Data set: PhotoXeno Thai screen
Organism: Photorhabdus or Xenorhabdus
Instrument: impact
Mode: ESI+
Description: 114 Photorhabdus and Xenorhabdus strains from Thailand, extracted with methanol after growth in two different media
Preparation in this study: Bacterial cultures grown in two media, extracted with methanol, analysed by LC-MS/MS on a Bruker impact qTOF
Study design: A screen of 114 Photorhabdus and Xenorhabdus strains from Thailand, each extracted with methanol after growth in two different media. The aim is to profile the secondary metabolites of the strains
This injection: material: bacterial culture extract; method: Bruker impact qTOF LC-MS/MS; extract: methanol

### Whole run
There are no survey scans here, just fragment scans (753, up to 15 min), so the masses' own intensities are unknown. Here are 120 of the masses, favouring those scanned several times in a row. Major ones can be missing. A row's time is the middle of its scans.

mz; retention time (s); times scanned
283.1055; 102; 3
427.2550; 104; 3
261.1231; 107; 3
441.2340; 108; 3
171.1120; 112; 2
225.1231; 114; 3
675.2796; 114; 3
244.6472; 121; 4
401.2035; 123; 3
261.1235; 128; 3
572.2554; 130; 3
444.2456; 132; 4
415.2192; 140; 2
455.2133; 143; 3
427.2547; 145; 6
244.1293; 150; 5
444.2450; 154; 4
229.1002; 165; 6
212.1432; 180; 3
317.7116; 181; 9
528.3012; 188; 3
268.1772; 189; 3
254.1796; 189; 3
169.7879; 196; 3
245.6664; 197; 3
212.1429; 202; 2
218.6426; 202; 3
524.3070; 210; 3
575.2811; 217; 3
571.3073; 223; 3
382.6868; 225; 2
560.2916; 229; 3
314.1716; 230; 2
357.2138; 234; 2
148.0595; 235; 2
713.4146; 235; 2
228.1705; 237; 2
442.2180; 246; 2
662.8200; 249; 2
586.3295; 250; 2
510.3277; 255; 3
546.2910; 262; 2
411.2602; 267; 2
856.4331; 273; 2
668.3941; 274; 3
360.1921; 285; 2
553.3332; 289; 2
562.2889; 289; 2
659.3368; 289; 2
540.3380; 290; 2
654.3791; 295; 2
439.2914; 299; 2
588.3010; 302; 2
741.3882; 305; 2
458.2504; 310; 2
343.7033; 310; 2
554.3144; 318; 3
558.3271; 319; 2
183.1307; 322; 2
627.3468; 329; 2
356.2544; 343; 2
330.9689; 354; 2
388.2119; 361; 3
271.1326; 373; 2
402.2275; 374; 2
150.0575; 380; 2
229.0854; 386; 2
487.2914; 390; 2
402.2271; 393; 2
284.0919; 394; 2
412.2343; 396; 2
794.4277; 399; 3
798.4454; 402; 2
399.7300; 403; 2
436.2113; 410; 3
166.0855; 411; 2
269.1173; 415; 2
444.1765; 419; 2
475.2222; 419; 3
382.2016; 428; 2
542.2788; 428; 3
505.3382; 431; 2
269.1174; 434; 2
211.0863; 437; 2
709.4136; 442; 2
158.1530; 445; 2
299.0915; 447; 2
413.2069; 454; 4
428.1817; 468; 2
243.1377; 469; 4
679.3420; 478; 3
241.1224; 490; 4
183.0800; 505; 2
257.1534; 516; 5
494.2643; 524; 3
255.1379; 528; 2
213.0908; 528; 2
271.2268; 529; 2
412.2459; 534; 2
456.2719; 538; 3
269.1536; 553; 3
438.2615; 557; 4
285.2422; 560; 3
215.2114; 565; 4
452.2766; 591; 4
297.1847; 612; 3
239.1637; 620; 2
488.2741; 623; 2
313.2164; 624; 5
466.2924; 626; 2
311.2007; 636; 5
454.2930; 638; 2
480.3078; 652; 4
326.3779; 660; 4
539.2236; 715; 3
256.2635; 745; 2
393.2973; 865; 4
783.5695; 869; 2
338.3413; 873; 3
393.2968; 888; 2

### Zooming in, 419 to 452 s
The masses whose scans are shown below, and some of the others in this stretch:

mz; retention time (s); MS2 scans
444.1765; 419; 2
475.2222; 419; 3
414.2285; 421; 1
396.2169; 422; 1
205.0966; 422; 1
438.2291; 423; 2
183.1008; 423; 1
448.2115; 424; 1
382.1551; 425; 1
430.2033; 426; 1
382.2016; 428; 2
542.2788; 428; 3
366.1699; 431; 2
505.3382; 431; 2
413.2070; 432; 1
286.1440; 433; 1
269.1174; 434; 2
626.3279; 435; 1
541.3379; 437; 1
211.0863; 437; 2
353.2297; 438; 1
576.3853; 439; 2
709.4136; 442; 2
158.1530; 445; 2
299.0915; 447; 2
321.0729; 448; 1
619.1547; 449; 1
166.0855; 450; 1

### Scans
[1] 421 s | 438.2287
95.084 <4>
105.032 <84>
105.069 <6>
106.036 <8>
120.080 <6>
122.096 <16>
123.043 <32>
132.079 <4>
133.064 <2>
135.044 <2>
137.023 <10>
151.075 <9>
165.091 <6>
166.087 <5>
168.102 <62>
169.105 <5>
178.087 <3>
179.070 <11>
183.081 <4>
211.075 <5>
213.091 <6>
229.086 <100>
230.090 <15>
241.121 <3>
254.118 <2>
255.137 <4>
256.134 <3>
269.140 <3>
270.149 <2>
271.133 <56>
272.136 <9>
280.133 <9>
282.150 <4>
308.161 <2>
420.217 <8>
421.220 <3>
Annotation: Candidate ion formulas, none certain: C23H36NO5S+, score 0.65. Top candidate: [M+H]+ of C23H35NO5S.

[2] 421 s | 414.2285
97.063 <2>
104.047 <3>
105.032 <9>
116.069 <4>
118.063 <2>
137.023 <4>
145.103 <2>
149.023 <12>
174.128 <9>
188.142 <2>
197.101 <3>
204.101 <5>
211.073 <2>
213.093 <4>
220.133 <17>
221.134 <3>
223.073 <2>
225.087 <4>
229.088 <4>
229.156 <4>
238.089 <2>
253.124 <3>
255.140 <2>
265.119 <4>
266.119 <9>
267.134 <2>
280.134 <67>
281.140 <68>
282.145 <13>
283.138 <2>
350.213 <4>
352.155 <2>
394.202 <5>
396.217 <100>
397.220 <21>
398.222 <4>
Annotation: Candidate ion formulas, none certain: C24H32NO5+, score 0.68. Top candidate: [M+H]+ of C24H31NO5. Mass differences fit H2O to 396.217.

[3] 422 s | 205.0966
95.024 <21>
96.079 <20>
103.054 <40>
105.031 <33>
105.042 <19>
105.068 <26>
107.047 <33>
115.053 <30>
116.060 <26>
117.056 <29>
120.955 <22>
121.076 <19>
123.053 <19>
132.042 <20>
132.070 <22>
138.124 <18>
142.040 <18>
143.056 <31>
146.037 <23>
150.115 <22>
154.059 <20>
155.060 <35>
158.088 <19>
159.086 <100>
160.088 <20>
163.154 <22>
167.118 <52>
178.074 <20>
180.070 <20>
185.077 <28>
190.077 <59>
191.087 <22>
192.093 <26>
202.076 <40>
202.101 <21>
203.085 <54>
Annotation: Best ion formula, uncertain: C11H13N2O2+. Much of the strong signal is not assigned to this ion.

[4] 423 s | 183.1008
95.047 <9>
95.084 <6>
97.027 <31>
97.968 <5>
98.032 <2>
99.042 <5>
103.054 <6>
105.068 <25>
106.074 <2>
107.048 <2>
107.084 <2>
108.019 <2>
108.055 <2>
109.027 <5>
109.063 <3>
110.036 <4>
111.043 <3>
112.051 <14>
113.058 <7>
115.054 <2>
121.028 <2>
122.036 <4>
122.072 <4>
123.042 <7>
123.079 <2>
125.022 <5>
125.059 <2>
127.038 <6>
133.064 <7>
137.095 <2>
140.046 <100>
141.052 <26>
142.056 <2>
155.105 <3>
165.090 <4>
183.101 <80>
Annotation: Ion C10H15O3+, likely [M+H]+ of C10H14O3; structure open. Confidence 0.99.

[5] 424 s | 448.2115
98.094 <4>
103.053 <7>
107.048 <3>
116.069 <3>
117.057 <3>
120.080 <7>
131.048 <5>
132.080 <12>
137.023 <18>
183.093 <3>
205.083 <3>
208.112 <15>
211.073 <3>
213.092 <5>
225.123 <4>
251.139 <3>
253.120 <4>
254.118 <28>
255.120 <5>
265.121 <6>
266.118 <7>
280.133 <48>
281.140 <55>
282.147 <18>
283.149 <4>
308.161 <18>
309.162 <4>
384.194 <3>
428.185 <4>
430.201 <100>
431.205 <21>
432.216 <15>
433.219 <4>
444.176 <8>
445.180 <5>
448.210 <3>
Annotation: Candidate ion formulas, none certain: C27H30NO5+, score 0.54; C24H34NO5S+, score 0.34; C19H34N3O7S+, score 0.09. Mass differences fit H2O to 430.201.

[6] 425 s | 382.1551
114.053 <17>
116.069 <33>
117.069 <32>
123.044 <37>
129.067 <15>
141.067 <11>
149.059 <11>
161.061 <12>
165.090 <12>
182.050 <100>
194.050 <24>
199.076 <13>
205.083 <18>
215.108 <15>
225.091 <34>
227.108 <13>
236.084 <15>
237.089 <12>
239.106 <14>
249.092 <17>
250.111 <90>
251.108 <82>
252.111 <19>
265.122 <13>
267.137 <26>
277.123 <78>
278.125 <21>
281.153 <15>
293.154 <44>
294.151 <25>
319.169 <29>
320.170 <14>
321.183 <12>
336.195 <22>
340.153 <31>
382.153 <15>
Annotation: Best ion formula, uncertain: C16H24N5O4S+. A better scan would help confirm this. Confidence 0.68.
Structure candidates for C16H23N5O4S [M+H]+, most likely first: CSc1nc(NCC=C(C)C)c2ncn(C3OC(CO)C(O)C3O)c2n1: 0.39 | other: 0.61

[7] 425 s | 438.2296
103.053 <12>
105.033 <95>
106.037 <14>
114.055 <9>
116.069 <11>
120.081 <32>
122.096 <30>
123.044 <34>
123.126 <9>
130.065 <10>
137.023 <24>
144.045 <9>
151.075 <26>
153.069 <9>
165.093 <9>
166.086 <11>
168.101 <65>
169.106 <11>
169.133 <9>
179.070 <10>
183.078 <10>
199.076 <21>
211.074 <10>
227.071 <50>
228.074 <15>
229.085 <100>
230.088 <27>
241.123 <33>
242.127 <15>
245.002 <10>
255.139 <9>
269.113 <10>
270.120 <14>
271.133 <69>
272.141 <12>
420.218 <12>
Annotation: Mass differences fit H2O to 420.218. Low-mass fragments fit 116.069 C5H10NO2+, 114.055 C5H8NO2+.

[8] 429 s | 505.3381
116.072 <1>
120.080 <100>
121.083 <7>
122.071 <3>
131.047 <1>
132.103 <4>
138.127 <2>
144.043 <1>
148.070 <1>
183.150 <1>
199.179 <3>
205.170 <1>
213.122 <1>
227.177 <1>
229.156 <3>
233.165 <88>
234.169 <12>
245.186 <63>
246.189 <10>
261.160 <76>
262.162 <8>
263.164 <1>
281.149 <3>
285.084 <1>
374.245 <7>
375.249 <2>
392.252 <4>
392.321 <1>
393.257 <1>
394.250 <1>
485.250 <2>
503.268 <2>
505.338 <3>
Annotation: Ion C27H45N4O5+, likely [M+H]+ of C27H44N4O5; structure open. Confidence 0.97.

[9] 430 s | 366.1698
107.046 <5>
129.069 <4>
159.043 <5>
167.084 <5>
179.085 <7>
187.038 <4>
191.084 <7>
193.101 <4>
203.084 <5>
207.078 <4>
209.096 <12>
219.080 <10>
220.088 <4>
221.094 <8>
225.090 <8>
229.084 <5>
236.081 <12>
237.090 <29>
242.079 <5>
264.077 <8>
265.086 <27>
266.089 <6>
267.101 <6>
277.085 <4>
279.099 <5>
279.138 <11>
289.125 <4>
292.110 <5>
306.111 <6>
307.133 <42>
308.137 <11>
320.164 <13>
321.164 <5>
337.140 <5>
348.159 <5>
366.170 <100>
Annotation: Best ion formula, uncertain: C22H24NO4+. Confidence 0.81.

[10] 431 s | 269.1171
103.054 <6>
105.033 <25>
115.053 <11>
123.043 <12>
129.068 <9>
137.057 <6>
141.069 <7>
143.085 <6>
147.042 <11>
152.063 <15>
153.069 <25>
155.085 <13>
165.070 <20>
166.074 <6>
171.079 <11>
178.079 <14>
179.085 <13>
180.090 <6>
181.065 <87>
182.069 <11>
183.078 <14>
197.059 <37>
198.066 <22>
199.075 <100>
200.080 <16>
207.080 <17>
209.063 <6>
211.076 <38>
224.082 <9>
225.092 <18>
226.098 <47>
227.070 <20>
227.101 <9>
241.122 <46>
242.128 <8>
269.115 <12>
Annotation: Ion C17H17O3+, likely [M+H]+ of C17H16O3; structure open. Confidence 0.70.
Structure candidates for C17H16O3 [M+H]+, most likely first: CC1=COC2=C(C)C(=O)C(=O)c3c(C(C)C)ccc1c32: 0.38 | CC1=C2OC=C(C(C)C)c3ccc(C)c(c32)C(=O)C1=O: 0.15 | other: 0.47

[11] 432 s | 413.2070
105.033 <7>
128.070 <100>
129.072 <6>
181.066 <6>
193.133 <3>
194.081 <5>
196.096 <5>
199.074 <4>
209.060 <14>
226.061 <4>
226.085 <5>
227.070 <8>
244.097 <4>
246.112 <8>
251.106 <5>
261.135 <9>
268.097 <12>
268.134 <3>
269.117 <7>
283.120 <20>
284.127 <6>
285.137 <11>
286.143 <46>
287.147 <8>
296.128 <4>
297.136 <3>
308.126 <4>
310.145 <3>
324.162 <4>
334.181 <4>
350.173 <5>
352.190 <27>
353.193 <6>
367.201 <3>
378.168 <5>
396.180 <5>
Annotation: Best ion formula, uncertain: C23H29N2O5+. Confidence 0.81.

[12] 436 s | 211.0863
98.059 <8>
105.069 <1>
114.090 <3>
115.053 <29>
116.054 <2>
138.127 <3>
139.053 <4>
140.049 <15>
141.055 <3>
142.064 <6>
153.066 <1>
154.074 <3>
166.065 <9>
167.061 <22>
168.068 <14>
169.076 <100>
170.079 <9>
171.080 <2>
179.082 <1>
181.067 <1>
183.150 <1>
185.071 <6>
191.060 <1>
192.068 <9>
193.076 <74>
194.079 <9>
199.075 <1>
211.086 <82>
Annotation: C13H10N2O, [M+H]+: 1-acetyl beta carboline or an isomer (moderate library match). CC(=O)c1nccc2c1[nH]c1ccccc12

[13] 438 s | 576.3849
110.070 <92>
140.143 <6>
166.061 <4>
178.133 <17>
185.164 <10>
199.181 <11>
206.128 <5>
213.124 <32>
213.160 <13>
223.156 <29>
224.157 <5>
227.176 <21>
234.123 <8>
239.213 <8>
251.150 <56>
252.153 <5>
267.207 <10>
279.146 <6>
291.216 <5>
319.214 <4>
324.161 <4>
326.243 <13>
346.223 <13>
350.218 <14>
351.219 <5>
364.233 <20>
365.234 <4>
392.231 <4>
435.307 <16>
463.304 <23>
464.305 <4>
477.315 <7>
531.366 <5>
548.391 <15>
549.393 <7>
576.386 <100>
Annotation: Ion C29H50N7O5+, likely [M+H]+ of C29H49N7O5; structure open. Confidence 0.98.

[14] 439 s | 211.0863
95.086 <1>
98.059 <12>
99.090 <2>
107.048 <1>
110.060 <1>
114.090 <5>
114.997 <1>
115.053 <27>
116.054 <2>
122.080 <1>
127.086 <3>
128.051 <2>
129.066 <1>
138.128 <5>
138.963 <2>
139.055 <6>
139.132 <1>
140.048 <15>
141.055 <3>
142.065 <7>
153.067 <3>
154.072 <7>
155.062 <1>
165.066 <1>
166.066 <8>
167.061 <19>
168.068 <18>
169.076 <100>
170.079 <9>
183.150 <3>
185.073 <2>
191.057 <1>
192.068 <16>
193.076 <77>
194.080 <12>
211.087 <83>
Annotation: Tentative: 1-acetyl beta carboline (C13H10N2O, [M+H]+), CC(=O)c1nccc2c1[nH]c1ccccc12, or a close isomer.

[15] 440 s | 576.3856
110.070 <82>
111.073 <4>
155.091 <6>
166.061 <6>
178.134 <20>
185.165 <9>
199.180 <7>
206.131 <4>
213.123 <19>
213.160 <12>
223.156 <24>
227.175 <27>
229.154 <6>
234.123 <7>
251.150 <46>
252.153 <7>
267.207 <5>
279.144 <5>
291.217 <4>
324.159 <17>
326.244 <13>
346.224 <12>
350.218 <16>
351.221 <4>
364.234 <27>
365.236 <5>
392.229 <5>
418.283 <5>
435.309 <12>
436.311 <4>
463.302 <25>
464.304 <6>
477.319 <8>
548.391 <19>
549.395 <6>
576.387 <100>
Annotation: Ion C29H50N7O5+, likely [M+H]+ of C29H49N7O5; structure open. Confidence 0.98.

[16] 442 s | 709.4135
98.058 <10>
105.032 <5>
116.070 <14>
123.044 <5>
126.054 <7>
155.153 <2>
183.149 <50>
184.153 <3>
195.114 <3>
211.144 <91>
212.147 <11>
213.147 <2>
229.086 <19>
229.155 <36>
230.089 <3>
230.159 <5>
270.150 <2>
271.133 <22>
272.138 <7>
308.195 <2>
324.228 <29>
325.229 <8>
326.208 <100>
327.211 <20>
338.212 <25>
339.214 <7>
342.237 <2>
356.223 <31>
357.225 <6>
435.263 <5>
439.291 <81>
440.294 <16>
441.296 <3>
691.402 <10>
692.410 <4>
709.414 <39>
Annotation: Low-mass fragments fit 116.070 C5H10NO2+.

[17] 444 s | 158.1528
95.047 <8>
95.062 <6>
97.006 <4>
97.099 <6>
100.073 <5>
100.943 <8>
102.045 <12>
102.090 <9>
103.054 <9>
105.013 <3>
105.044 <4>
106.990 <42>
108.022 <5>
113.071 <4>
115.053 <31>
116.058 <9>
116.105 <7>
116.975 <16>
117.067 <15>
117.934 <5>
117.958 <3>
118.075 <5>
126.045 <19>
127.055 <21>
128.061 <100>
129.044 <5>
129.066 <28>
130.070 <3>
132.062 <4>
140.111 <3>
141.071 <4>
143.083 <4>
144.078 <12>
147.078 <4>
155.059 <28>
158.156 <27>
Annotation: Best ion formula, uncertain: C9H20NO+. The call may need more than this one scan. Much of the strong signal is not assigned to this ion.

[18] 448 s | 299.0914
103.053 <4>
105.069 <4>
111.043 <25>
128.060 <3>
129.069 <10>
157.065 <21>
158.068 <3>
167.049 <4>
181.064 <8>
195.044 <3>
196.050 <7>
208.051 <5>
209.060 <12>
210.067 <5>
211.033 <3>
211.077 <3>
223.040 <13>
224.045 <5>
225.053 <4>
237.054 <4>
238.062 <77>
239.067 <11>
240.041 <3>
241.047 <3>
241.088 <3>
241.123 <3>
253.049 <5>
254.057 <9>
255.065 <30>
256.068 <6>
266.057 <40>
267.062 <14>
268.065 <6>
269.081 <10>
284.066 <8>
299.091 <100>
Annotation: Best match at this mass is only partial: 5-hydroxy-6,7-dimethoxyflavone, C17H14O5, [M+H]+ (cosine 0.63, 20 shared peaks). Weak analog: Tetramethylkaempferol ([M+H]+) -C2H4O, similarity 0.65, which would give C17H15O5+. Candidate ion formulas, none certain: C17H15O5+, score 0.52. Top candidate: [M+H]+ of C17H14O5. Mass differences fit CH2O to 269.081.

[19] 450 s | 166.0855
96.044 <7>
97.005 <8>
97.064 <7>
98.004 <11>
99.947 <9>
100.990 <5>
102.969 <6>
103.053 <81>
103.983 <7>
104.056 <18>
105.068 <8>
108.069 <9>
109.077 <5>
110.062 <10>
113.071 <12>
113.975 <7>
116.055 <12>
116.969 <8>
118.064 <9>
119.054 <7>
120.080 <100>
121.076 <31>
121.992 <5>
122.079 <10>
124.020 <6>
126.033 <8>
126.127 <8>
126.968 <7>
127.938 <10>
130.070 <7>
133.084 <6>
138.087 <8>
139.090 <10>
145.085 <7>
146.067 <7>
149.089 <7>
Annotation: Ion C9H12NO2+, likely [M+H]+ of C9H11NO2; structure open. Confidence 0.96.
Structure candidates for C9H11NO2 [M+H]+, most likely first: Atrolactamide, CC(O)(C(N)=O)c1ccccc1: 0.22 | Phenylalanine, NC(Cc1ccccc1)C(=O)O: 0.09 | other: 0.69

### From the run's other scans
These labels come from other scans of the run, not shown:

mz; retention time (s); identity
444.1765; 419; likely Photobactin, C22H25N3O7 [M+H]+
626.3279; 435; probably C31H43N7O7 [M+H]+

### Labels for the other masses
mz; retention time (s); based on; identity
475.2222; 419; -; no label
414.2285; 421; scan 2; no label
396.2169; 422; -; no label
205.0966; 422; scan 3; tentatively C11H13N2O2+ (the spectrum may be mixed)
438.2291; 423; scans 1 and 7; no label
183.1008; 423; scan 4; probably C10H14O3 [M+H]+
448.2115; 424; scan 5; no label
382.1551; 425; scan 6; tentatively C16H24N5O4S+
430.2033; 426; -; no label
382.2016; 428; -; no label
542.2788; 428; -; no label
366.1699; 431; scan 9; tentatively C22H24NO4+
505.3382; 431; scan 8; probably C27H44N4O5 [M+H]+
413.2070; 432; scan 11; tentatively C23H29N2O5+
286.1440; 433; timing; probably [M+NH4]+ of the molecule that gives 269.1174 (C17H16O3)
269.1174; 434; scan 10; probably C17H16O3 [M+H]+
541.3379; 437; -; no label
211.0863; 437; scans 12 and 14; tentatively 1-acetyl beta carboline or an isomer, C13H10N2O [M+H]+
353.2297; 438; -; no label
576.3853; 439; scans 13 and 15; probably C29H49N7O5 [M+H]+
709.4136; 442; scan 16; no label
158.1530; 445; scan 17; tentatively C9H20NO+ (the spectrum may be mixed)
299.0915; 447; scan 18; no label
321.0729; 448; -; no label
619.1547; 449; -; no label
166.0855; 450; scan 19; probably C9H11NO2 [M+H]+

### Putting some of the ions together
- At 434 s, 2 masses probably come from one molecule, C17H16O3: 269.1174 [M+H]+ and 286.1440 [M+NH4]+.